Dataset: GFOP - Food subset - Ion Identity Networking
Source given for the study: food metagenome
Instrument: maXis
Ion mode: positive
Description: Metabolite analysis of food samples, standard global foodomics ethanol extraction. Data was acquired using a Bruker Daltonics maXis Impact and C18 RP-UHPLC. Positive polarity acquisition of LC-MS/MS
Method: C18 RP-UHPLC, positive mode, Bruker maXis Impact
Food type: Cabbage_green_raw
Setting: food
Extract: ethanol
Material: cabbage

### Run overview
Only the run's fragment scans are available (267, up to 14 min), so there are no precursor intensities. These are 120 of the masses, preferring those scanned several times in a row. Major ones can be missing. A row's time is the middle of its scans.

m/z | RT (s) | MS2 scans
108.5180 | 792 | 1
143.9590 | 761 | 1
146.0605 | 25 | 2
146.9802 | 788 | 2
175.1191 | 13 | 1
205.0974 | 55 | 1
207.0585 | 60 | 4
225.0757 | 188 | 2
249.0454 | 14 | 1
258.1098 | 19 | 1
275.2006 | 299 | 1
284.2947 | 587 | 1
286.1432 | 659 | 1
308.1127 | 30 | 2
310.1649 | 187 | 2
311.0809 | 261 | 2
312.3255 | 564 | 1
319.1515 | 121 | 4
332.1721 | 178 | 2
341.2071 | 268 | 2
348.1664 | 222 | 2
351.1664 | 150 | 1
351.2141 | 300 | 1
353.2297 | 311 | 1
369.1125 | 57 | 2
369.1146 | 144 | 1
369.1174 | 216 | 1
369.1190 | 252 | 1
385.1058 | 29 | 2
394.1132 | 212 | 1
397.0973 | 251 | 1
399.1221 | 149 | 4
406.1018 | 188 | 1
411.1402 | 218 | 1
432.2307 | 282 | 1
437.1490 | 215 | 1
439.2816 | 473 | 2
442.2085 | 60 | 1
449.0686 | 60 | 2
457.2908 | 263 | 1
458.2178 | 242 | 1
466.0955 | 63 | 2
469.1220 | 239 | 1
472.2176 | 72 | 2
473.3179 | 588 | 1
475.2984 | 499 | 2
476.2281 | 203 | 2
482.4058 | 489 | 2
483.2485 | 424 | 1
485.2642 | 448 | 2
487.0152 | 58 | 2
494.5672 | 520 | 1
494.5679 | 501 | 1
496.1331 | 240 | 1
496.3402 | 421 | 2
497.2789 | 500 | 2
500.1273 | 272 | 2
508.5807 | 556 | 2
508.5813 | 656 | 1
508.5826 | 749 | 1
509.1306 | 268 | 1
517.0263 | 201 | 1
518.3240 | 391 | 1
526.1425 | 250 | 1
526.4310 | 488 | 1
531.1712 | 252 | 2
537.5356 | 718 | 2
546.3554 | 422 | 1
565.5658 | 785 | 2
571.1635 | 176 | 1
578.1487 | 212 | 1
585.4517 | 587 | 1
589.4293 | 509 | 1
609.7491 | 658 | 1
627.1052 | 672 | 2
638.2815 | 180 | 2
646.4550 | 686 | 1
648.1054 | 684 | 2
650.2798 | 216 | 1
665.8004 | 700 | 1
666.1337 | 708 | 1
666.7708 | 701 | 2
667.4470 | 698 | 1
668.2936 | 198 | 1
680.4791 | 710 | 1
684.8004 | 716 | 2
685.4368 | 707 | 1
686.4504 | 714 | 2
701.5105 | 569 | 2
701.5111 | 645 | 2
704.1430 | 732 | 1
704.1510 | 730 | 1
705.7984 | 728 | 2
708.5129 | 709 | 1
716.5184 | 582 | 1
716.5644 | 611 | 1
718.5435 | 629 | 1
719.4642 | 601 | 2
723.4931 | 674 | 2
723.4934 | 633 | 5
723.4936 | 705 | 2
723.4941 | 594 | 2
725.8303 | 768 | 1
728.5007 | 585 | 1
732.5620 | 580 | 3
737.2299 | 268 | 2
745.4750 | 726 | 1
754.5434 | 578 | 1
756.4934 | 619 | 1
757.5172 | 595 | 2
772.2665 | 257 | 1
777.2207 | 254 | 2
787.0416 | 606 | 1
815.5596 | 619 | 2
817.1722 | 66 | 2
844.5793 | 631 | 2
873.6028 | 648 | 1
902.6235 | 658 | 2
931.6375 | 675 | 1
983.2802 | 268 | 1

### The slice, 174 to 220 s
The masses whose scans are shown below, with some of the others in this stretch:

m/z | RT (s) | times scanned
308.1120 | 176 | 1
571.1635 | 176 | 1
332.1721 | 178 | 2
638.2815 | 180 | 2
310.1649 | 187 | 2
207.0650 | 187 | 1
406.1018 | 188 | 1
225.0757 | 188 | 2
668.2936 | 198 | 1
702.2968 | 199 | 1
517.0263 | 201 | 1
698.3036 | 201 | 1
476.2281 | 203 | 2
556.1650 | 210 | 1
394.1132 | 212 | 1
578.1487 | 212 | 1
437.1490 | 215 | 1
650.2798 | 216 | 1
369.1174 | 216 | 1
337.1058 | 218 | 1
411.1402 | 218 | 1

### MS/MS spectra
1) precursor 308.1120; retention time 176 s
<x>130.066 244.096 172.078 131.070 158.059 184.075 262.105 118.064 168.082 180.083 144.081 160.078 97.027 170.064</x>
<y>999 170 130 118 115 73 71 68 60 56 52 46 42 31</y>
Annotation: Neutral losses: CH2O2 + H2O to 244.096. Fragments with one fitting formula: 144.081 C10H10N+, 130.066 C9H8N+. Commonly read as 130.066 (indole methylene), though other structures fit. No confident formula. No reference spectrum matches.

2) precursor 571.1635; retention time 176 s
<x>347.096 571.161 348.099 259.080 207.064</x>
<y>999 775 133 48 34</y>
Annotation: C23H32NaO15+; most likely C23H32O15 as [M+Na]+. No structure assigned. Confidence 0.97.
Peaks: 259.080 = C9H16NaO7+; 347.096 = C12H20NaO10+; 571.161 = C23H32NaO15+ precursor
Ranked candidates for C23H32O15 [M+Na]+: COc1cc(C=CC(=O)OC2OC(COC3OC(CO)C(O)C(O)C3O)C(O)C(O)C2O)cc(OC)c1O (in silico): 0.13; COc1cc(OC2OC(COC3OC(CO)C(O)C(O)C3O)C(O)C(O)C2O)c2c(c1C)OC(OC)C2=O: 0.06; COc1cc(C=CC(=O)O)cc(OC)c1OC1OC(COC2OC(CO)C(O)C(O)C2O)C(O)C(O)C1O (in silico): 0.04; other: 0.77

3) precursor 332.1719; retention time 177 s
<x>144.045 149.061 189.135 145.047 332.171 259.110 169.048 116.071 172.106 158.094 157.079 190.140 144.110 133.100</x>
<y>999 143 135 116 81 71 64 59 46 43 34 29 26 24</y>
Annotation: C16H22N5O3+; most likely C16H21N5O3 as [M+H]+. No structure assigned. Confidence 0.96.
Peaks: 116.071 = C5H10NO2+; 144.045 = C9H6NO+; 189.135 = C7H17N4O2+; 332.171 = C16H22N5O3+ precursor
Ranked candidates for C16H21N5O3 [M+H]+: CN(CCCC(NC(=O)c1c[nH]c2ccccc12)C(=O)O)C(=N)N (in silico): 0.07; CN=C(N)NCCCC(NC(=O)c1c[nH]c2ccccc12)C(=O)O (in silico): 0.03; other: 0.90

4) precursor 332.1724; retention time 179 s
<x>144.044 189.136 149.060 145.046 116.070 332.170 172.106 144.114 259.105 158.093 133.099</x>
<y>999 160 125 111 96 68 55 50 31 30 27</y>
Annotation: C16H22N5O3+; most likely C16H21N5O3 as [M+H]+. No structure assigned. Confidence 0.96.
Peaks: 116.070 = C5H10NO2+; 144.044 = C9H6NO+; 144.114 = C6H14N3O+; 149.060 = C9H9O2+; 332.170 = C16H22N5O3+ precursor
Ranked candidates for C16H21N5O3 [M+H]+: CN(CCCC(NC(=O)c1c[nH]c2ccccc12)C(=O)O)C(=N)N (in silico): 0.07; CN=C(N)NCCCC(NC(=O)c1c[nH]c2ccccc12)C(=O)O (in silico): 0.03; other: 0.90

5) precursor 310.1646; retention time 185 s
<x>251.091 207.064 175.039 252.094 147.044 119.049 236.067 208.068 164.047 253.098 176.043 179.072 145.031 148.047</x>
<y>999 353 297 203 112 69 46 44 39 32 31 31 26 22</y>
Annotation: Ion formula probably C16H24NO5+. Another ion of the same compound would help confirm this. Confidence 0.53.
Peaks: 119.049 = C8H7O+; 147.044 = C9H7O2+; 251.091 = C13H15O5+

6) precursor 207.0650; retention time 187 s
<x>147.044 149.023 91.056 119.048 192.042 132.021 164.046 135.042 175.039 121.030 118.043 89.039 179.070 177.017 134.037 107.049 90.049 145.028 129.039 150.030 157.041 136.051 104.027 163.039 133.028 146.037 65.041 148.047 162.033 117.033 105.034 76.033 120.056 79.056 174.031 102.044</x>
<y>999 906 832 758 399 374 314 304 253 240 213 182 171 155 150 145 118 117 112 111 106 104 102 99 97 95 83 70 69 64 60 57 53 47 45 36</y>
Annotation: Composition C11H11O4+; not identified further. Confidence 1.00. Class: Cinnamic acids and derivatives.
Peaks: 89.039 = C7H5+; 105.034 = C7H5O+; 107.049 = C7H7O+; 117.033 = C8H5O+; 119.048 = C8H7O+; 133.028 = C8H5O2+; 134.037 = C8H6O2+•; 136.051 = C8H8O2+•; 145.028 = C9H5O2+; 147.044 = C9H7O2+; 149.023 = C8H5O3+; 163.039 = C9H7O3+; 164.046 = C9H8O3+•; 175.039 = C10H7O3+; 179.070 = C10H11O3+; 192.042 = C10H8O4+•

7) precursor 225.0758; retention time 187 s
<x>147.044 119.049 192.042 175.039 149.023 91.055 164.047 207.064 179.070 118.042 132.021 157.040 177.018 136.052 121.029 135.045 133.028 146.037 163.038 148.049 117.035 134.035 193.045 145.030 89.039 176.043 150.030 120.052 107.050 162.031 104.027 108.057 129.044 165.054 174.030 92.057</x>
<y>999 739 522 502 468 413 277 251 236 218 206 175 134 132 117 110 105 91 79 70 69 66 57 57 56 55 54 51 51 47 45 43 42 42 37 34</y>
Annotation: Putatively Sinapic acid (C11H12O5, [M+H]+): COc1cc(C=CC(=O)O)cc(OC)c1O.
Peaks: 89.039 = C7H5+; 91.055 = C7H7+ benzyl/tropylium; 118.042 = C8H6O+•; 119.049 = C8H7O+; 121.029 = C7H5O2+; 147.044 = C9H7O2+ coumaroyl acylium; 149.023 = C8H5O3+; 164.047 = C9H8O3+•; 175.039 = C10H7O3+; 177.018 = C9H5O4+; 179.070 = C10H11O3+; 192.042 = C10H8O4+•

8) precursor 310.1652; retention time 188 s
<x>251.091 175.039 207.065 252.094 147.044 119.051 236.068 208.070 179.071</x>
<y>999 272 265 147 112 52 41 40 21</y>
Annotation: Sinapine, C16H24NO5, [M]+, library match (level 2). SMILES COc1cc(C=CC(=O)OCC[N+](C)(C)C)cc(OC)c1O. (Cinnamic acids and derivatives).
Peaks: 147.044 = C9H7O2+ coumaroyl acylium; 179.071 = C10H11O3+ (piece *C=Cc1cc(OC)c(O)c(OC)c1); 207.065 = C11H11O4+ (piece *C(=O)C=Cc1cc(OC)c(O)c(OC)c1); 251.091 = C13H15O5+ (piece *CCOC(=O)C=Cc1cc(OC)c(O)c(OC)c1)

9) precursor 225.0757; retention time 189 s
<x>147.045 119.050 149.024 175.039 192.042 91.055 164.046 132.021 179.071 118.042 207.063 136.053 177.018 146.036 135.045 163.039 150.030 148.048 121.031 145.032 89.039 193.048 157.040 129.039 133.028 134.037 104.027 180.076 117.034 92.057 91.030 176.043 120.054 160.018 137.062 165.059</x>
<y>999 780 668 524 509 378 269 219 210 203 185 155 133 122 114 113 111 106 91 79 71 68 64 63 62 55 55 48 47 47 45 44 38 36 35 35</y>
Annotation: Level 3: C11H12O5 | [M+H]+ | Sinapic acid or isomer | c1c(C=CC(=O)O)cc(OC)c(O)c1OC.
Peaks: 89.039 = C7H5+; 117.034 = C8H5O+; 118.042 = C8H6O+•; 119.050 = C8H7O+; 135.045 = C8H7O2+; 146.036 = C9H6O2+•; 147.045 = C9H7O2+; 149.024 = C8H5O3+; 163.039 = C9H7O3+; 164.046 = C9H8O3+•; 175.039 = C10H7O3+; 177.018 = C9H5O4+; 179.071 = C10H11O3+; 192.042 = C10H8O4+•

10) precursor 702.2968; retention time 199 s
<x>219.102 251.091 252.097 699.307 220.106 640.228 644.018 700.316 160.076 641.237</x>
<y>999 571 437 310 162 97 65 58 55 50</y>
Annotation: Tentatively Clemastanin B, COc1cc(CC2COC(c3ccc(OC4OC(CO)C(O)C(O)C4O)c(OC)c3)C2CO)ccc1OC1OC(CO)C(O)C(O)C1O or a related isomer (C32H44O16, [M+NH4]+). Confidence 0.59.
Peaks: 160.076 = C10H10NO+; 219.102 = C13H15O3+; 251.091 = C13H15O5+
Ranked candidates for C32H44O16 [M+NH4]+: Clemastanin B, COc1cc(CC2COC(c3ccc(OC4OC(CO)C(O)C(O)C4O)c(OC)c3)C2CO)ccc1OC1OC(CO)C(O)C(O)C1O: 0.43; COc1cc(O)c2c(c1)CC(CO)C(COC1OC(CO)C(O)C(O)C1OC1OC(CO)C(O)C(O)C1O)C2c1ccc(O)c(OC)c1: 0.03; other: 0.54

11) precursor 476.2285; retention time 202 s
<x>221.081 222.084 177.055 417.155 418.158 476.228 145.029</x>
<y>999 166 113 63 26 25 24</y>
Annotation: Ion formula probably C25H34NO8+. Confidence 0.62.
Peaks: 177.055 = C10H9O3+; 221.081 = C12H13O4+; 417.155 = C22H25O8+; 476.228 = C25H34NO8+ precursor

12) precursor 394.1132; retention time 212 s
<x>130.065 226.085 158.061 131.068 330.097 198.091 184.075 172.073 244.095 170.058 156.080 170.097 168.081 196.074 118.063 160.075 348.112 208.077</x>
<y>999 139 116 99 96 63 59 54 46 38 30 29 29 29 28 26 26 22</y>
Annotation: C18H20NO9+; most likely C18H19NO9 as [M+H]+. No structure assigned. Confidence 0.96.
Peaks: 130.065 = C9H8N+; 184.075 = C12H10NO+; 198.091 = C13H12NO+; 330.097 = C17H16NO6+

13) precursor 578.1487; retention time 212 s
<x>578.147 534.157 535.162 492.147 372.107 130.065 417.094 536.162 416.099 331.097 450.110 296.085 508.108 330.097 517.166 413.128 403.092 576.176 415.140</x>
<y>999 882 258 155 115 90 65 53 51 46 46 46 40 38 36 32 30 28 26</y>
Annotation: Ion formula probably C24H29NNaO14+. Confidence 0.56.
Peaks: 130.065 = C9H8N+; 330.097 = C17H16NO6+; 331.097 = C21H15O4+; 416.099 = C20H18NO9+; 492.147 = C21H27NNaO11+; 534.157 = C23H29NNaO12+; 578.147 = C24H29NNaO14+ precursor

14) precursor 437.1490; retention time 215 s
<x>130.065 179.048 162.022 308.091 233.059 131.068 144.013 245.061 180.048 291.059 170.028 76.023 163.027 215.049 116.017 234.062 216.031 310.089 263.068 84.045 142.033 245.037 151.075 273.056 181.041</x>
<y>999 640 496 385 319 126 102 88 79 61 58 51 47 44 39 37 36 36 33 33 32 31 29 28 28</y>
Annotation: [M+H]+ of C19H24N4O6S; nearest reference O=C(O)CNC(=O)C(CS)NC(=O)CCC(NCc1c[nH]c2ccccc12)C(=O)O, or a close isomer.
Peaks: 84.045 = C4H6NO+; 116.017 = C4H6NOS+; 130.065 = C9H8N+; 162.022 = C5H8NO3S+; 170.028 = C7H8NO2S+; 179.048 = C5H11N2O3S+; 291.059 = C17H11N2OS+

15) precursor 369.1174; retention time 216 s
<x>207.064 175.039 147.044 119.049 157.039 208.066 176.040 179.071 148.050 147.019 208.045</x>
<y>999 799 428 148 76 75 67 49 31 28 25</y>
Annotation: Composition C17H21O9+; not identified further. Confidence 1.00.
Peaks: 119.049 = C8H7O+; 147.044 = C9H7O2+; 175.039 = C10H7O3+; 179.071 = C10H11O3+; 207.064 = C11H11O4+

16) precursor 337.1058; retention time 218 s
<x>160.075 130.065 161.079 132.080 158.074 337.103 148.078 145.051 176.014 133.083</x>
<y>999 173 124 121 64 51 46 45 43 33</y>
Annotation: Ion formula probably C18H18NaO5+. A better scan would help confirm this. Some main peaks are unassigned, so the spectrum may be mixed.

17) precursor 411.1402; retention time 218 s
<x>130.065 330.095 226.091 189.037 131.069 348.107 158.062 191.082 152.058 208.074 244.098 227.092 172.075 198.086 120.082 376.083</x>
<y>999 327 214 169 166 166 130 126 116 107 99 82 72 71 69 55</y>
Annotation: C18H23N2O9+; most likely C18H19NO9 as [M+NH4]+. No structure assigned. Confidence 0.95.
Peaks: 130.065 = C9H8N+; 152.058 = C7H8N2O2+•; 172.075 = C11H10NO+; 191.082 = C10H11N2O2+; 208.074 = C11H12O4+•; 244.098 = C14H14NO3+; 330.095 = C14H18O9+•; 348.107 = C17H18NO7+

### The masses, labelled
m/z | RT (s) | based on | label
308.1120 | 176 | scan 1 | no label
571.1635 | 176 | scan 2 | probably C23H32O15 [M+Na]+
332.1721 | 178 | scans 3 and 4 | probably C16H21N5O3 [M+H]+
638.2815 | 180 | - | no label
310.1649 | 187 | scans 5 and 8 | putatively Sinapine, C16H24NO5 [M]+
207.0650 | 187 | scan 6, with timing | probably [M+H-H2O]+ of the molecule that gives 225.0757 (putatively Sinapic acid)
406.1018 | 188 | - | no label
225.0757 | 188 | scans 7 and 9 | putatively Sinapic acid, C11H12O5 [M+H]+
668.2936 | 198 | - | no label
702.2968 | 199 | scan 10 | tentatively Clemastanin B or an isomer, C32H44O16 [M+NH4]+
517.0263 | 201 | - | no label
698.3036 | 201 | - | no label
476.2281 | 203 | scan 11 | tentatively C25H34NO8+
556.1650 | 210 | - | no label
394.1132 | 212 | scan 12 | probably C18H19NO9 [M+H]+
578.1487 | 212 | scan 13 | tentatively C24H29NNaO14+
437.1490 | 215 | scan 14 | tentatively O=C(O)CNC(=O)C(CS)NC(=O)CCC(NCc1c[nH]c2ccccc12)C(=O)O or an isomer, C19H24N4O6S [M+H]+
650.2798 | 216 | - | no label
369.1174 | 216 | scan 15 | C17H21O9+
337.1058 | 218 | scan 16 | tentatively C18H18NaO5+ (the spectrum may be mixed)
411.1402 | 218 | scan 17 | probably C18H19NO9 [M+NH4]+

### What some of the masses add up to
- At 188 s, 2 masses probably come from one molecule, putatively Sinapic acid (C11H12O5): 225.0757 [M+H]+ and 207.0650 [M+H-H2O]+.